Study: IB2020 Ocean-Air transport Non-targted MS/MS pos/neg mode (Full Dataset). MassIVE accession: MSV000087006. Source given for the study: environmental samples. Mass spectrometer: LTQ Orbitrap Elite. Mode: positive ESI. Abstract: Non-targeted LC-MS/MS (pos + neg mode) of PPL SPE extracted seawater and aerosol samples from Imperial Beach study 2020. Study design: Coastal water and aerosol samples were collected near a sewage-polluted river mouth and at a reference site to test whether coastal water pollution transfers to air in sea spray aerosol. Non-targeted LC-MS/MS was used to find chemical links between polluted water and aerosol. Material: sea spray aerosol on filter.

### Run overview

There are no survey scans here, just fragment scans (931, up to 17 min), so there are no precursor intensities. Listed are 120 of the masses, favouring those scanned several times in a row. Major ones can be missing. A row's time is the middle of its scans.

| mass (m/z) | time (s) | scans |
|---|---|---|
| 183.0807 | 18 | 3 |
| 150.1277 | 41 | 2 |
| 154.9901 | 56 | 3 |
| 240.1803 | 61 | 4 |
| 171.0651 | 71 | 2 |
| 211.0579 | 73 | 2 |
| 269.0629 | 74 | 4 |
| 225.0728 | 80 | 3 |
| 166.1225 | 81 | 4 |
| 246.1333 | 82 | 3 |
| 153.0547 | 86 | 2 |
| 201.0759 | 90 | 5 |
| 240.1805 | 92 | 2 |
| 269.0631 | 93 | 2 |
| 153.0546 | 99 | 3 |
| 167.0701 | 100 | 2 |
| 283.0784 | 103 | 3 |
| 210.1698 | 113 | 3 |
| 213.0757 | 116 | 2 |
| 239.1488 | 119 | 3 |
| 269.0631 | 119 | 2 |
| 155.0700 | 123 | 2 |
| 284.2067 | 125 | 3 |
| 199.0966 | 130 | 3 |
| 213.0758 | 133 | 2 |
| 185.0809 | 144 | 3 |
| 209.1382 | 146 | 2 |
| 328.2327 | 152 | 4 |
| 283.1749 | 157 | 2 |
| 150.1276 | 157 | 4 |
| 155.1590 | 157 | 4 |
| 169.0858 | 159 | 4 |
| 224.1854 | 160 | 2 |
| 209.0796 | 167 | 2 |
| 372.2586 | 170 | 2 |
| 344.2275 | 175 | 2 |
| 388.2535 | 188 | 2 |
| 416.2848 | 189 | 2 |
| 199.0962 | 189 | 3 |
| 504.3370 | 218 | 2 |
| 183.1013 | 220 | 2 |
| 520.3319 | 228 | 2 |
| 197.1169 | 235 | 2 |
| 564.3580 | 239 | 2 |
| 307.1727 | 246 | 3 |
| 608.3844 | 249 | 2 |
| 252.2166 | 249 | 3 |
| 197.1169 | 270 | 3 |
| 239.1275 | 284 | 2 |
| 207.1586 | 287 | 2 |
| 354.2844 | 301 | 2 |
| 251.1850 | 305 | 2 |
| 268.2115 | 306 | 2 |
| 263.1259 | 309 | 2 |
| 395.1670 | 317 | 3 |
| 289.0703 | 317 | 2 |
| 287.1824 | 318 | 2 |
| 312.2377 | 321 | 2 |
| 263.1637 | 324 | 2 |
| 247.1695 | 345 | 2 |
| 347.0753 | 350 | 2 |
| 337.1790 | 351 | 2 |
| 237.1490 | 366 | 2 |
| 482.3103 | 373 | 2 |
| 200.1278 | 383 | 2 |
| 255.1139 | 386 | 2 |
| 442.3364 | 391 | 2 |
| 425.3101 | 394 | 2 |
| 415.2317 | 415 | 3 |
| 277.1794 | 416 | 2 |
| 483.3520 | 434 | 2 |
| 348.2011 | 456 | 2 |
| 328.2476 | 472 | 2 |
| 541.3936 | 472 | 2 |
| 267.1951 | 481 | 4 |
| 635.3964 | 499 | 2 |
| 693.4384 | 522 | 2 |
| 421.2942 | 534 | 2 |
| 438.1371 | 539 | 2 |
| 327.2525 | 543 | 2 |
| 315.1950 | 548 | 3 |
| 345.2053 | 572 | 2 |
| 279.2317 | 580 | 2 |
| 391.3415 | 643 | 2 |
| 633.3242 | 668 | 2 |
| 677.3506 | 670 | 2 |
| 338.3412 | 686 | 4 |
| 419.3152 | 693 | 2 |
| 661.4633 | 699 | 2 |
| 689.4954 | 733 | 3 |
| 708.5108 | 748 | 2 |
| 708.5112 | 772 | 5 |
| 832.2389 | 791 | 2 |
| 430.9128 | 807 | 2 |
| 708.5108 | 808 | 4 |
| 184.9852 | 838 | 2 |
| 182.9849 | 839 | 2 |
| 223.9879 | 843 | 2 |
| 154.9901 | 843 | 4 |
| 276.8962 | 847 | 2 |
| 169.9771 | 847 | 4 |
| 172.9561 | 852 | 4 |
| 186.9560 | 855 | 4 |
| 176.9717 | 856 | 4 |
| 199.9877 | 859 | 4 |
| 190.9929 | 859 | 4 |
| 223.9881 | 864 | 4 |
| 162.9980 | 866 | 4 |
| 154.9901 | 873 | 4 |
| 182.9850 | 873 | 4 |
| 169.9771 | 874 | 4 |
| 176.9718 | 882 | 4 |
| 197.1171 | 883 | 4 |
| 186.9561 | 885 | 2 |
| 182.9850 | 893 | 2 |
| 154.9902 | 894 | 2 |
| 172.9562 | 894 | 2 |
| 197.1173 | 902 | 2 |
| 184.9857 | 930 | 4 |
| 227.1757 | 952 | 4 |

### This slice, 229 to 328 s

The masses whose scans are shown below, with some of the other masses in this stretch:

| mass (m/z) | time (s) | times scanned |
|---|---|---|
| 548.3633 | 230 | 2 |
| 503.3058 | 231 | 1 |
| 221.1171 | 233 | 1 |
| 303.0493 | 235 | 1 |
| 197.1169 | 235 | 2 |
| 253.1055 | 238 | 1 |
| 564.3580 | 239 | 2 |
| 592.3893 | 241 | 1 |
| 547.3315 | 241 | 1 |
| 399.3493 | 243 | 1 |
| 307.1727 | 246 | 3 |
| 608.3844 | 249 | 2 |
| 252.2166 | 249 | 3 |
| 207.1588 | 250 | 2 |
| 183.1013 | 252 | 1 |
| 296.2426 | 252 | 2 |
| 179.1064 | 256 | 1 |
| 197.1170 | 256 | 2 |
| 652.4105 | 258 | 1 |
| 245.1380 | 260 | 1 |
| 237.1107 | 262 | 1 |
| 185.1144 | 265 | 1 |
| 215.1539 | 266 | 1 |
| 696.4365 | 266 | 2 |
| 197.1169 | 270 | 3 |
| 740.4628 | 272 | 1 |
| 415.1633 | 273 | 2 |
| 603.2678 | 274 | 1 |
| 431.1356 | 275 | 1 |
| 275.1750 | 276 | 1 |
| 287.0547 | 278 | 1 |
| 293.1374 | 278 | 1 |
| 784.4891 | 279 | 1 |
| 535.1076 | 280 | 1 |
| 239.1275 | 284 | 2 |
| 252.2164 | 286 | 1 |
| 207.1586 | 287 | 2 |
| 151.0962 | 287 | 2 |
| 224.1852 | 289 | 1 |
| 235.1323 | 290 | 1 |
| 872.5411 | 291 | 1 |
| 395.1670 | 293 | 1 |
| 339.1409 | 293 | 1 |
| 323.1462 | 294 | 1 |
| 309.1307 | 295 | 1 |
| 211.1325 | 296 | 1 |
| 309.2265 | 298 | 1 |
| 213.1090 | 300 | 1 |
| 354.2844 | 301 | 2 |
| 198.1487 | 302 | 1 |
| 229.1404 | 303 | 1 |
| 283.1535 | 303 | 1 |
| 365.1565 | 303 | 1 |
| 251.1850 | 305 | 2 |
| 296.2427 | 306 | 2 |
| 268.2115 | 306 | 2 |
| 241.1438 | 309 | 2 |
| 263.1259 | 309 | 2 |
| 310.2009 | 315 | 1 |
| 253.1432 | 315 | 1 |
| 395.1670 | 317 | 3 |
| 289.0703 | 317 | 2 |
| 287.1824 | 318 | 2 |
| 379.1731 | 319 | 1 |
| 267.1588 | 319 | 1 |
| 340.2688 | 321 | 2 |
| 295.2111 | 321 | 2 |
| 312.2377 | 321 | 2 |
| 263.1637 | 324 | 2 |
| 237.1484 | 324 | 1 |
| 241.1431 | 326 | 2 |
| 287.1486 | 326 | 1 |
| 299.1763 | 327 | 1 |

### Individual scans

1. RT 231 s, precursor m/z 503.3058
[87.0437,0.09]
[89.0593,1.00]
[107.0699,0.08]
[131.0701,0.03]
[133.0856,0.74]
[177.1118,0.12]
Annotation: undecaethylene glycol, C22H46O12, [M+H]+, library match (level 2). SMILES O(CCO)CCOCCOCCOCCOCCOCCOCCOCCOCCOCCO. Belongs to Organooxygen compounds.
Fragment ions:
  87.0437: C4H7O2+
  89.0593: C4H9O2+ (piece *CCOCCO)
  107.0699: C4H11O3+ (piece *OCCOCCO)
  131.0701: C6H11O3+
  133.0856: C6H13O3+ (piece *CCOCCOCCO)
  177.1118: C8H17O4+ (piece *CCOCCOCCOCCO)

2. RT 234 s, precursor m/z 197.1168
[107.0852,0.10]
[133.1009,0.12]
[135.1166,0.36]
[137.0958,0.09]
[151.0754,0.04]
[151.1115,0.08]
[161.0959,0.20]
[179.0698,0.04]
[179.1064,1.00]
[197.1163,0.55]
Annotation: C11H16O3, seen as [M+H]+. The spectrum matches Loliolide, CC1(C)CC(O)CC2(C)OC(=O)C=C12 (MSI level 2).
Fragment ions:
  107.0852: C8H11+ (C3H6O3 lost)
  133.1009: C10H13+ (CH2O2 + H2O lost)
  135.1166: C10H15+ (CH2O3 lost)
  137.0958: C9H13O+ (C2H4O2 lost)
  151.0754: C9H11O2+ (C2H6O lost)
  151.1115: C10H15O+ (CH2O2 lost)
  161.0959: C11H13O+ (2 H2O lost)
  179.1064: C11H15O2+ (H2O lost)
  197.1163: C11H17O3+ precursor

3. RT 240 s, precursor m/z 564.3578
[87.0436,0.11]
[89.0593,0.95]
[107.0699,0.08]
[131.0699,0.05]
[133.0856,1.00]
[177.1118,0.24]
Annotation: Tentative: dodecaethylene glycol (C24H50O13, [M+NH4]+), OCCOCCOCCOCCOCCOCCOCCOCCOCCOCCOCCOCCO, or a close isomer.
Fragment ions:
  87.0436: C4H7O2+
  89.0593: C4H9O2+
  131.0699: C6H11O3+
  133.0856: C6H13O3+
  177.1118: C8H17O4+

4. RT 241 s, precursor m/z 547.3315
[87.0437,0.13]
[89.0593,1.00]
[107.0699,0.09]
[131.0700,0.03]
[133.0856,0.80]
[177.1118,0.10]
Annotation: Appears at about the same time as scan 3, and the two masses fit one molecule, C24H50O13, as [M+NH4]+ there and [M+H]+ here. [M+H]+ of C24H50O13, probably dodecaethylene glycol, OCCOCCOCCOCCOCCOCCOCCOCCOCCOCCOCCOCCO. (p = 0.84). Likely class: Organooxygen compounds.
Possible structures for C24H50O13 [M+H]+ (probability):
  0.84 dodecaethylene glycol, OCCOCCOCCOCCOCCOCCOCCOCCOCCOCCOCCOCCO
  0.16 something else
Fragment ions:
  87.0437: C4H7O2+
  89.0593: C4H9O2+ (piece *CCOCCO)
  107.0699: C4H11O3+ (piece *OCCOCCO)
  133.0856: C6H13O3+ (piece *CCOCCOCCO)
  177.1118: C8H17O4+ (piece *CCOCCOCCOCCO)

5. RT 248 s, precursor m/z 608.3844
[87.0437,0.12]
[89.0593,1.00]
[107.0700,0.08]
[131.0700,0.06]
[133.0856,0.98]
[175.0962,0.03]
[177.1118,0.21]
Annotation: C26H54O14, [M+NH4]+: HO-PEG13-OH or an isomer (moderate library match). OCCOCCOCCOCCOCCOCCOCCOCCOCCOCCOCCOCCOCCO.
Fragment ions:
  87.0437: C4H7O2+
  89.0593: C4H9O2+
  133.0856: C6H13O3+
  177.1118: C8H17O4+

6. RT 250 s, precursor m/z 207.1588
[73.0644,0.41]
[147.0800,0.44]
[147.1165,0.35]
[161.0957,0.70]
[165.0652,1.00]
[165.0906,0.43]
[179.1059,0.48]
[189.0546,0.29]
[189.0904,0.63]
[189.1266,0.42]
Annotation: Ion formula C10H23O4+; adduct and structure open. A better scan would help confirm this.

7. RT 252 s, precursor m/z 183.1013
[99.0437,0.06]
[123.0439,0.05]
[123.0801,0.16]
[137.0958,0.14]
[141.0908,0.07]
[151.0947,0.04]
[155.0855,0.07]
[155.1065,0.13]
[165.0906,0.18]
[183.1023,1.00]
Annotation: Ion formula C10H15O3+; adduct and structure open. (p = 1.00).
Fragment ions:
  99.0437: C5H7O2+ (C5H8O lost)
  123.0439: C7H7O2+ (C3H8O lost)
  123.0801: C8H11O+ (C2H4O2 lost)
  137.0958: C9H13O+ (CH2O2 lost)
  141.0908: C8H13O2+ (C2H2O lost)
  155.1065: C9H15O2+ (CO lost)
  165.0906: C10H13O2+ (H2O lost)
  183.1023: C10H15O3+ precursor

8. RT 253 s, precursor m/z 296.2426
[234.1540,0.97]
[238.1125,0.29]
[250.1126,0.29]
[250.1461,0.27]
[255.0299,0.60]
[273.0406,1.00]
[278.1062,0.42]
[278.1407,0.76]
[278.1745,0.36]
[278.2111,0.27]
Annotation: Formula: undetermined. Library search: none.

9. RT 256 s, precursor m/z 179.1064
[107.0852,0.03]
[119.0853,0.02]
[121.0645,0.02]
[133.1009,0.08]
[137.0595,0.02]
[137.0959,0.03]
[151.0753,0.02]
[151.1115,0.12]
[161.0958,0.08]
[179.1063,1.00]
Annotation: Ion formula C11H15O2+; adduct and structure open. (p = 1.00).
Fragment ions:
  107.0852: C8H11+ (C3H4O2 lost)
  119.0853: C9H11+ (C2H4O2 lost)
  121.0645: C8H9O+ (C3H6O lost)
  133.1009: C10H13+ (CH2O2 lost)
  137.0595: C8H9O2+ (C3H6 lost)
  137.0959: C9H13O+ (C2H2O lost)
  151.0753: C9H11O2+ (C2H4 lost)
  151.1115: C10H15O+ (CO lost)
  161.0958: C11H13O+ (H2O lost)
  179.1063: C11H15O2+ precursor

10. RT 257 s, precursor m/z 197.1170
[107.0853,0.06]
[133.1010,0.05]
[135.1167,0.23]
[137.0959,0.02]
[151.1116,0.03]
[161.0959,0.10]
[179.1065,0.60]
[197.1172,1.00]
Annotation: [M+H]+, C11H16O3, CC1(C)CC(O)CC2(C)OC(=O)C=C12, Loliolide [level 2].
Fragment ions:
  107.0853: C8H11+ (C3H6O3 lost)
  133.1010: C10H13+ (CH2O2 + H2O lost)
  135.1167: C10H15+ (CH2O3 lost)
  137.0959: C9H13O+ (C2H4O2 lost)
  151.1116: C10H15O+ (CH2O2 lost)
  161.0959: C11H13O+ (2 H2O lost)
  179.1065: C11H15O2+ (H2O lost)
  197.1172: C11H17O3+ precursor

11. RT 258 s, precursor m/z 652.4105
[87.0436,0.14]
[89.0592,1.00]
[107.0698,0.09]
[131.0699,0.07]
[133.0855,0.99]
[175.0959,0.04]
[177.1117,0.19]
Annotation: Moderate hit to HO-PEG14-OH, C(COCCO)OCCOCCOCCOCCOCCOCCOCCOCCOCCOCCOCCOCCO; C28H58O15 as [M+NH4]+. The formula is firmer than the structure.
Fragment ions:
  87.0436: C4H7O2+
  89.0592: C4H9O2+
  131.0699: C6H11O3+
  133.0855: C6H13O3+
  175.0959: C8H15O4+
  177.1117: C8H17O4+

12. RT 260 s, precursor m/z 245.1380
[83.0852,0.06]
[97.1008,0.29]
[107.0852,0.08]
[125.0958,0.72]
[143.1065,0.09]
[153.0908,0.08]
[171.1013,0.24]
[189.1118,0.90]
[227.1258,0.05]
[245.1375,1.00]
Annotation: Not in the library, but it fragments like Diethyl 2-methyl-3-oxosuccinate (CCOC(=O)C(=O)C(C)C(=O)OCC) offset by +42.0470 = +C3H6. Formula C12H20O5, [M+H]+. Treat the relationship as a lead only.
Fragment ions:
  83.0852: C6H11+ (C6H10O5 lost)
  97.1008: C7H13+ (C5H8O5 lost)
  107.0852: C8H11+ (C4H10O5 lost)
  125.0958: C8H13O+ (C4H8O4 lost)
  153.0908: C9H13O2+ (C3H8O3 lost)
  171.1013: C9H15O3+ (C3H6O2 lost)
  189.1118: C9H17O4+ (C3H4O lost)
  245.1375: C12H21O5+ precursor

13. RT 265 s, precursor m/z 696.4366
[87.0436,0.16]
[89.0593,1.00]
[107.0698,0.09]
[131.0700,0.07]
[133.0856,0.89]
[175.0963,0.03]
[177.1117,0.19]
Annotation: [M+NH4]+ of C30H62O16, probably HO-PEG15-OH, OCCOCCOCCOCCOCCOCCOCCOCCOCCOCCOCCOCCOCCOCCOCCO. (p = 0.89). Likely class: Organooxygen compounds.
Possible structures for C30H62O16 [M+NH4]+ (probability):
  0.89 HO-PEG15-OH, OCCOCCOCCOCCOCCOCCOCCOCCOCCOCCOCCOCCOCCOCCOCCO
  0.11 something else
Fragment ions:
  87.0436: C4H7O2+
  89.0593: C4H9O2+ (piece *CCOCCO)
  107.0698: C4H11O3+ (piece *OCCOCCO)
  131.0700: C6H11O3+
  133.0856: C6H13O3+ (piece *CCOCCOCCO)
  177.1117: C8H17O4+ (piece *CCOCCOCCOCCO)

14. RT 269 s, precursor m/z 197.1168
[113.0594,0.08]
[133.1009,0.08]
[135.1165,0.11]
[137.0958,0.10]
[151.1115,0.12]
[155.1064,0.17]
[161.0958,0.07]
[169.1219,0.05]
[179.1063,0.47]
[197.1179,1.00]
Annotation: Tentative: Loliolide (C11H16O3, [M+H]+), CC1(C)CC(O)CC2(C)OC(=O)C=C12, or a close isomer. Class: Benzofurans.
Fragment ions:
  113.0594: C6H9O2+ (C5H8O lost)
  133.1009: C10H13+ (CH2O2 + H2O lost)
  135.1165: C10H15+ (CH2O3 lost)
  137.0958: C9H13O+ (C2H4O2 lost)
  151.1115: C10H15O+ (CH2O2 lost)
  161.0958: C11H13O+ (2 H2O lost)
  169.1219: C10H17O2+ (CO lost)
  179.1063: C11H15O2+ (H2O lost)
  197.1179: C11H17O3+ precursor

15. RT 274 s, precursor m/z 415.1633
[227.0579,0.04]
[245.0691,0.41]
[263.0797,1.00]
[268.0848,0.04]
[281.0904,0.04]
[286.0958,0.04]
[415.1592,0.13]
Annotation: Likely metal adduct ion. (p = 0.54)

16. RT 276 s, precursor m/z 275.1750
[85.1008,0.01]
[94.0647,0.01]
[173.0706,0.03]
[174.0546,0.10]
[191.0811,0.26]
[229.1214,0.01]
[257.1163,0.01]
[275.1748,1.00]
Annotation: Likely formula C16H22N2O2 ([M+H]+, ion C16H23N2O2+). (p = 0.86). Likely class: Pyrrolidines.
Fragment ions:
  94.0647: C6H8N+ (C10H15NO2 lost)
  173.0706: C10H9N2O+ (C6H14O lost)
  174.0546: C10H8NO2+ (C6H15N lost)
  191.0811: C10H11N2O2+ (C6H12 lost)
  275.1748: C16H23N2O2+ precursor

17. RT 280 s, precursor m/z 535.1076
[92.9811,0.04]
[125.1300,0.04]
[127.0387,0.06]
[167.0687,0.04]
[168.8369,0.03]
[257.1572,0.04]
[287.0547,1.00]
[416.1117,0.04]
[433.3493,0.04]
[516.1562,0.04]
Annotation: Likely formula C24H22O14 ([M+H]+, ion C24H23O14+). (p = 0.72).
Possible structures (probability):
  0.10 O=C(O)CC(=O)OCC1OC(Oc2cc3c(O)cc(O)cc3[o+]c2-c2ccc(O)c(O)c2)C(O)C(O)C1O as [M]+
  0.08 Luteolin 7-O-(6''-malonylglucoside), O=C(O)CC(=O)OCC1OC(Oc2cc(O)c3c(=O)cc(-c4ccc(O)c(O)c4)oc3c2)C(O)C(O)C1O as [M+H]+
  0.82 something else
Fragment ions:
  127.0387: C6H7O3+
  287.0547: C15H11O6+

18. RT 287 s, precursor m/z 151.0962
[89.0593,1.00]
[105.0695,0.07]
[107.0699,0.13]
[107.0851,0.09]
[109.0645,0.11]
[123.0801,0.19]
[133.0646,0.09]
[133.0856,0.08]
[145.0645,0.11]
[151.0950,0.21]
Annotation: [M+H]+ of C6H14O4; a weak lead is Triethylene glycol, OCCOCCOCCO or something close to it. (p = 0.51).
Possible structures for C6H14O4 [M+H]+ (probability):
  0.43 Triethylene glycol, OCCOCCOCCO
  0.57 something else
Fragment ions:
  89.0593: C4H9O2+ (C2H6O2 lost)
  107.0699: C4H11O3+ (C2H4O lost)
  133.0856: C6H13O3+ (H2O lost)
  151.0950: C6H15O4+ precursor

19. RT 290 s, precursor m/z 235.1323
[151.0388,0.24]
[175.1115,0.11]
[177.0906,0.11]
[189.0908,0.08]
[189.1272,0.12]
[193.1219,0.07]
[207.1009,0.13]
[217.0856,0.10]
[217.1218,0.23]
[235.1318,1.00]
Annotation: Ion formula C14H19O3+; adduct and structure open. (p = 1.00).
Fragment ions:
  151.0388: C8H7O3+ (C6H12 lost)
  175.1115: C12H15O+ (C2H4O2 lost)
  177.0906: C11H13O2+ (C3H6O lost)
  189.0908: C12H13O2+ (C2H6O lost)
  189.1272: C13H17O+ (CH2O2 lost)
  193.1219: C12H17O2+ (C2H2O lost)
  207.1009: C12H15O3+ (C2H4 lost)
  217.1218: C14H17O2+ (H2O lost)
  235.1318: C14H19O3+ precursor

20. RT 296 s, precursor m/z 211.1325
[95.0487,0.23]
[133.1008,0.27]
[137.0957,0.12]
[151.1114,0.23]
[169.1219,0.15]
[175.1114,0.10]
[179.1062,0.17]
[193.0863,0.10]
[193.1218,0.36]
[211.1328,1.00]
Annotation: Ion formula C12H19O3+; adduct and structure open. (p = 1.00).
Fragment ions:
  95.0487: C6H7O+ (C6H12O2 lost)
  133.1008: C10H13+ (C2H6O3 lost)
  137.0957: C9H13O+ (C3H6O2 lost)
  151.1114: C10H15O+ (C2H4O2 lost)
  169.1219: C10H17O2+ (C2H2O lost)
  175.1114: C12H15O+ (2 H2O lost)
  179.1062: C11H15O2+ (CH4O lost)
  193.1218: C12H17O2+ (H2O lost)
  211.1328: C12H19O3+ precursor

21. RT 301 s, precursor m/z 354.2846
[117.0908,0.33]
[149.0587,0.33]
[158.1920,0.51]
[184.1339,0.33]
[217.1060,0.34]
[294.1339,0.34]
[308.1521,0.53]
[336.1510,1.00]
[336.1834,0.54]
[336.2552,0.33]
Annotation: Ion formula C17H40NO6+; adduct and structure open. A better scan would help confirm this.

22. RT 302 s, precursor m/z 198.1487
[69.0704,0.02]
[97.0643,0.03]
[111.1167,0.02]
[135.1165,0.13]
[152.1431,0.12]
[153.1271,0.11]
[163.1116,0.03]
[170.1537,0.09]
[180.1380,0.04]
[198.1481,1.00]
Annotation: Ion formula C11H20NO2+; adduct and structure open. (p = 1.00).
Fragment ions:
  69.0704: C5H9+ (C6H11NO2 lost)
  97.0643: C6H9O+ (C5H11NO lost)
  111.1167: C8H15+ (C3H5NO2 lost)
  135.1165: C10H15+ (CH5NO2 lost)
  152.1431: C10H18N+ (CH2O2 lost)
  153.1271: C10H17O+ (CH3NO lost)
  163.1116: C11H15O+ (H2O + NH3 lost)
  170.1537: C10H20NO+ (CO lost)
  180.1380: C11H18NO+ (H2O lost)
  198.1481: C11H20NO2+ precursor

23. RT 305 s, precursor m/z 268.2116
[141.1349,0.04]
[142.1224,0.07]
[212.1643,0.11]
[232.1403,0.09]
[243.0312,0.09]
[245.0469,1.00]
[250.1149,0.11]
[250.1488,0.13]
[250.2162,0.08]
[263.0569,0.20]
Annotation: Best ion formula, uncertain: C12H30NO5+. This ion alone may not settle the call.

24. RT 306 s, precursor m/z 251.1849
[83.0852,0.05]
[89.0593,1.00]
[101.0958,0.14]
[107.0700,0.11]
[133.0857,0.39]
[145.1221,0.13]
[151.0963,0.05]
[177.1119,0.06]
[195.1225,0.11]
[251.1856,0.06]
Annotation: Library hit: Tetraethyleneglycol monobutyl ether; C12H26O5; [M+H]+; CCCCOCCOCCOCCOCCO. Regioisomers cannot be ruled out by MS2.
Fragment ions:
  83.0852: C6H11+
  89.0593: C4H9O2+ (piece *CCOCCO)
  101.0958: C6H13O+ (piece *CCOCCCC)
  107.0700: C4H11O3+ (piece *OCCOCCO)
  133.0857: C6H13O3+ (piece *CCOCCOCCO)
  145.1221: C8H17O2+ (piece *CCOCCOCCCC)
  151.0963: C6H15O4+ (piece *OCCOCCOCCO)
  177.1119: C8H17O4+ (piece *CCOCCOCCOCCO)
  195.1225: C8H19O5+ (piece *OCCOCCOCCOCCO)
  251.1856: C12H27O5+ precursor

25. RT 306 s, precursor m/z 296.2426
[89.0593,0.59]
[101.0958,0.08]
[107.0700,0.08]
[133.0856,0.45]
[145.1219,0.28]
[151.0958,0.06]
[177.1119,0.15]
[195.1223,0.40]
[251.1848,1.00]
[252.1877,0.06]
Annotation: Likely formula C14H30O5 ([M+NH4]+, ion C14H34NO5+). (p = 0.97).
Possible structures for C14H30O5 [M+NH4]+ (probability):
  0.36 1-[2-[2-[2-(2-ethoxyethoxy)ethoxy]ethoxy]ethoxy]butane, CCCCOCCOCCOCCOCCOCC
  0.64 something else
Fragment ions:
  89.0593: C4H9O2+
  101.0958: C6H13O+
  107.0700: C4H11O3+ (C10H23NO2 lost)
  133.0856: C6H13O3+
  145.1219: C8H17O2+
  151.0958: C6H15O4+ (C8H19NO lost)
  195.1223: C8H19O5+ (C6H15N lost)
  251.1848: C12H27O5+ (C2H7N lost)

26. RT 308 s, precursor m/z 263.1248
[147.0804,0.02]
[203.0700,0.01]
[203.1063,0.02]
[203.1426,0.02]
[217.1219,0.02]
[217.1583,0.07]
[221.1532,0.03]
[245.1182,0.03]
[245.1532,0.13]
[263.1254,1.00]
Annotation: Ion formula C13H20NaO4+; adduct and structure open. This ion alone may not settle the call.

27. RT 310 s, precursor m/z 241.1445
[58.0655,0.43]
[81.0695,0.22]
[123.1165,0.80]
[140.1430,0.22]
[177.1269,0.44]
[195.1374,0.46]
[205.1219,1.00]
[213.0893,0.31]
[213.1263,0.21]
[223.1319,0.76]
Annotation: Small ions: 140.1430 C9H18N+, 123.1165 C9H15+, 81.0695 C6H9+. Formula: undetermined. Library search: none.

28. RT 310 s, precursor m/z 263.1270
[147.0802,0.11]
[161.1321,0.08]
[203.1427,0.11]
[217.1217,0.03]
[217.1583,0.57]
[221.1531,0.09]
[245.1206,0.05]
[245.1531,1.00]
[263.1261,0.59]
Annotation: Ion formula C15H19O4+; adduct and structure open. A better scan would help confirm this.

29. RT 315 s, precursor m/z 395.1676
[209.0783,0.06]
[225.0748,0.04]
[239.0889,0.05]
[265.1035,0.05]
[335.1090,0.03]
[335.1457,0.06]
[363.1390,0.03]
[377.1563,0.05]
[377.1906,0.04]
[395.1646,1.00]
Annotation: Best ion formula, uncertain: C18H28NaO8+. (p = 0.77).
Fragment ions:
  209.0783: C9H14NaO4+ (C9H14O4 lost)
  225.0748: C11H13O5+ (C7H15NaO3 lost)
  239.0889: C10H16NaO5+ (C8H12O3 lost)
  265.1035: C12H18NaO5+ (C6H10O3 lost)
  335.1090: C15H20NaO7+ (C3H8O lost)
  335.1457: C16H24NaO6+ (C2H4O2 lost)
  377.1563: C18H26NaO7+ (H2O lost)
  395.1646: C18H28NaO8+ precursor

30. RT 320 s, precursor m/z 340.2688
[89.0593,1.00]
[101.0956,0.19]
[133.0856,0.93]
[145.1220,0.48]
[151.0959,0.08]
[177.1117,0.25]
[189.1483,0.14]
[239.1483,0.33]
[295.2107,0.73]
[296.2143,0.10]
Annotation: Likely formula C16H34O6 ([M+NH4]+, ion C16H38NO6+). (p = 0.97).
Possible structures for C16H34O6 [M+NH4]+ (probability):
  0.08 CCCCOCCOCCOCCOCCOCCOCC
  0.08 2-[2-[2-[2-(2-hexoxyethoxy)ethoxy]ethoxy]ethoxy]ethanol, CCCCCCOCCOCCOCCOCCOCCO
  0.84 something else
Fragment ions:
  89.0593: C4H9O2+
  101.0956: C6H13O+
  133.0856: C6H13O3+
  145.1220: C8H17O2+
  151.0959: C6H15O4+ (C10H23NO2 lost)
  177.1117: C8H17O4+
  239.1483: C10H23O6+ (C6H15N lost)
  295.2107: C14H31O6+ (C2H7N lost)

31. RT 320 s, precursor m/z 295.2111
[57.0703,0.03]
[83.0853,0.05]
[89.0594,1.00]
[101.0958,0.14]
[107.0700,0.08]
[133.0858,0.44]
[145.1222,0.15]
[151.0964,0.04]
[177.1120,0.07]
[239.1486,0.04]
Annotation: Ion formula C14H31O6+; adduct and structure open. (p = 1.00). Likely class: Organooxygen compounds.
Fragment ions:
  83.0853: C6H11+
  89.0594: C4H9O2+
  101.0958: C6H13O+ (C8H18O5 lost)
  107.0700: C4H11O3+ (C10H20O3 lost)
  133.0858: C6H13O3+ (C8H18O3 lost)
  145.1222: C8H17O2+ (C6H14O4 lost)
  151.0964: C6H15O4+ (C8H16O2 lost)
  177.1120: C8H17O4+ (C6H14O2 lost)
  239.1486: C10H23O6+ (C4H8 lost)

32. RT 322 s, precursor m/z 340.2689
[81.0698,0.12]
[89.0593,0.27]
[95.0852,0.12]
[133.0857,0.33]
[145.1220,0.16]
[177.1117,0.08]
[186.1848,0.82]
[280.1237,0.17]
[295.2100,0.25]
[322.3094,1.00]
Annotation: Ion formula C16H38NO6+; adduct and structure open. A better scan would help confirm this. (p = 0.91).
Fragment ions:
  81.0698: C6H9+
  89.0593: C4H9O2+
  95.0852: C7H11+
  133.0857: C6H13O3+
  145.1220: C8H17O2+
  177.1117: C8H17O4+
  186.1848: C11H24NO+
  295.2100: C14H31O6+ (C2H7N lost)

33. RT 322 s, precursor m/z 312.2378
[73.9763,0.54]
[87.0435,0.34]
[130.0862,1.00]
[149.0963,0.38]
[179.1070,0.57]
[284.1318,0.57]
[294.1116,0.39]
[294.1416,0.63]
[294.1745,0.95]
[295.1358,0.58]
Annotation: Ion formula C14H34NO6+; adduct and structure open. A better scan would help confirm this.

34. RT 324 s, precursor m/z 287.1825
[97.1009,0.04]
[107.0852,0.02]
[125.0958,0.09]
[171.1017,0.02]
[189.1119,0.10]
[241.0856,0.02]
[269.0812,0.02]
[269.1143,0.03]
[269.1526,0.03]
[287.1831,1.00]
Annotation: Small ions: 107.0852 C8H11+, 97.1009 C7H13+. Formula: undetermined. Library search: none.

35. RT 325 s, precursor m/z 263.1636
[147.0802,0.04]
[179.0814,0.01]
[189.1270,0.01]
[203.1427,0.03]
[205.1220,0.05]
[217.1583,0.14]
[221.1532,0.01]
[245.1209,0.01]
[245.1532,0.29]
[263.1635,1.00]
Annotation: Ion formula C16H23O3+; adduct and structure open. (p = 1.00).
Fragment ions:
  147.0802: C10H11O+ (C6H12O2 lost)
  203.1427: C14H19O+ (C2H4O2 lost)
  205.1220: C13H17O2+ (C3H6O lost)
  217.1583: C15H21O+ (CH2O2 lost)
  245.1532: C16H21O2+ (H2O lost)
  263.1635: C16H23O3+ precursor

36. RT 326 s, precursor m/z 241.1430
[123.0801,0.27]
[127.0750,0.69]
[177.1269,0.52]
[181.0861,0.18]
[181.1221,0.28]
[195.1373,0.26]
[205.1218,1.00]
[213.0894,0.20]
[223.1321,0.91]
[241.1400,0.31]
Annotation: Likely formula C13H20O4 ([M+H]+, ion C13H21O4+). (p = 0.80).
Fragment ions:
  123.0801: C8H11O+ (C5H10O3 lost)
  127.0750: C7H11O2+ (C6H10O2 lost)
  177.1269: C12H17O+ (CH2O2 + H2O lost)
  181.0861: C10H13O3+ (C3H8O lost)
  181.1221: C11H17O2+ (C2H4O2 lost)
  195.1373: C12H19O2+ (CH2O2 lost)
  205.1218: C13H17O2+ (2 H2O lost)
  223.1321: C13H19O3+ (H2O lost)

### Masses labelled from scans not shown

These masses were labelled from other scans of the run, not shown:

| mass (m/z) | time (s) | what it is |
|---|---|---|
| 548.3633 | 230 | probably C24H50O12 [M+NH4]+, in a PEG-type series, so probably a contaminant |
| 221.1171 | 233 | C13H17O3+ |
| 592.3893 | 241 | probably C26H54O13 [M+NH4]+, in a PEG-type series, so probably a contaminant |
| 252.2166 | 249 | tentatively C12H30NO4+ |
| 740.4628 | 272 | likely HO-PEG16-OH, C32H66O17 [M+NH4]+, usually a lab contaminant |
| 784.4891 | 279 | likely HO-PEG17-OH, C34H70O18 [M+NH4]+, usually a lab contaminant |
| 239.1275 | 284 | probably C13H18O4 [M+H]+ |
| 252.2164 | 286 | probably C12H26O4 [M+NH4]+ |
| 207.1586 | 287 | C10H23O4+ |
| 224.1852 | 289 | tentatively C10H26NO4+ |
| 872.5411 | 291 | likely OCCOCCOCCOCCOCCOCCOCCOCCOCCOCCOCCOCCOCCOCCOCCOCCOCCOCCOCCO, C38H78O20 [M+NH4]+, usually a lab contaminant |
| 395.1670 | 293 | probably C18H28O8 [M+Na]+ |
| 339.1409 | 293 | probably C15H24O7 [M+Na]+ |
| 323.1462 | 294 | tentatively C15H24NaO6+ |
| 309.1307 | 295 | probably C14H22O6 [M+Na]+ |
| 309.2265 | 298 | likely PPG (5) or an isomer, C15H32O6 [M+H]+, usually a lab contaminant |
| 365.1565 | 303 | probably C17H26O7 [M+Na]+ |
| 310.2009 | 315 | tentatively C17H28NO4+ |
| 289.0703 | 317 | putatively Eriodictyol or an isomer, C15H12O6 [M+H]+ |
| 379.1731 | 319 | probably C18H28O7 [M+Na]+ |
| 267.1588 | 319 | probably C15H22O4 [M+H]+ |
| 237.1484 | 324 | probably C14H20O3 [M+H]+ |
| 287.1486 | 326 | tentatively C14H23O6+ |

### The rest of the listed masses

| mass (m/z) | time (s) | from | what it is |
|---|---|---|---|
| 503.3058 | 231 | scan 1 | putatively undecaethylene glycol, C22H46O12 [M+H]+, usually a lab contaminant |
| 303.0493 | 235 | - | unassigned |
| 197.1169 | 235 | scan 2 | putatively Loliolide, C11H16O3 [M+H]+ |
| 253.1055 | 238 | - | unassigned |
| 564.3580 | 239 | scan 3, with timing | probably [M+NH4]+ of the molecule that gives 547.3315 (likely dodecaethylene glycol), usually a lab contaminant |
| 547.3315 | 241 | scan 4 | likely dodecaethylene glycol, C24H50O13 [M+H]+, usually a lab contaminant |
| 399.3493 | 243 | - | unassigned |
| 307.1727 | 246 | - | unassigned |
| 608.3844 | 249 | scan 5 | tentatively HO-PEG13-OH or an isomer, C26H54O14 [M+NH4]+, usually a lab contaminant |
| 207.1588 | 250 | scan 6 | probably C10H23O4+ |
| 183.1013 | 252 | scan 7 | C10H15O3+ |
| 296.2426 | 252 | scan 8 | unassigned |
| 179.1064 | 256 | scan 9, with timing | probably [M+H-H2O]+ of the molecule that gives 197.1170 (putatively Loliolide) |
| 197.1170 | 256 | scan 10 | putatively Loliolide, C11H16O3 [M+H]+ |
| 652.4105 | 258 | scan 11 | tentatively HO-PEG14-OH or an isomer, C28H58O15 [M+NH4]+, usually a lab contaminant |
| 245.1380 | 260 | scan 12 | probably C12H20O5 [M+H]+ |
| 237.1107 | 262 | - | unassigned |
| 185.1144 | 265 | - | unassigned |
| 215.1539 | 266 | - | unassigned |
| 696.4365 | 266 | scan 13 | likely HO-PEG15-OH, C30H62O16 [M+NH4]+, usually a lab contaminant |
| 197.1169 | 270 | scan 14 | tentatively Loliolide or an isomer, C11H16O3 [M+H]+ |
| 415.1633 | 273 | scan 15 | probably a metal adduct ion |
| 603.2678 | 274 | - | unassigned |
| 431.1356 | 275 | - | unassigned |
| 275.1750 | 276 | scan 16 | probably C16H22N2O2 [M+H]+ |
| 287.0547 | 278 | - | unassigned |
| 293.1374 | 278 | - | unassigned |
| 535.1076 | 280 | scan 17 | probably C24H22O14 [M+H]+ |
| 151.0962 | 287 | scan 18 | tentatively Triethylene glycol or an isomer, C6H14O4 [M+H]+, usually a lab contaminant |
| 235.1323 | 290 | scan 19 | C14H19O3+ |
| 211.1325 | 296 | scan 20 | C12H19O3+ |
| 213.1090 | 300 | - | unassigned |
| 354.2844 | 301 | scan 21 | probably C17H40NO6+ |
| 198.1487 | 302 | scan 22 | C11H20NO2+ |
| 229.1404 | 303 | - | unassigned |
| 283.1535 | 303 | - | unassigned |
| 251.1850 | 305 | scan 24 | putatively Tetraethyleneglycol monobutyl ether, C12H26O5 [M+H]+, usually a lab contaminant |
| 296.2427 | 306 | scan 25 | probably C14H30O5 [M+NH4]+ |
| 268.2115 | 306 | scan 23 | tentatively C12H30NO5+ |
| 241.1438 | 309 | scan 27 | unassigned |
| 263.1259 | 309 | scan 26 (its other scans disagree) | probably C13H20NaO4+ |
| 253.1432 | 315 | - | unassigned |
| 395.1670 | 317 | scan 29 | tentatively C18H28NaO8+ |
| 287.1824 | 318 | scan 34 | unassigned |
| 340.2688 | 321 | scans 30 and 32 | probably C16H34O6 [M+NH4]+ |
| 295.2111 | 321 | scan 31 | C14H31O6+ |
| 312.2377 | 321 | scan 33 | probably C14H34NO6+ |
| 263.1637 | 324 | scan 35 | C16H23O3+ |
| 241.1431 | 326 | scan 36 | probably C13H20O4 [M+H]+ |
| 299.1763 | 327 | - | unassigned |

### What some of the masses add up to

- At 241 s, 2 masses probably come from one molecule, likely dodecaethylene glycol (C24H50O13), usually a lab contaminant: 547.3315 [M+H]+ and 564.3580 [M+NH4]+.
- At 256 s, 2 masses probably come from one molecule, putatively Loliolide (C11H16O3): 197.1170 [M+H]+ and 179.1064 [M+H-H2O]+.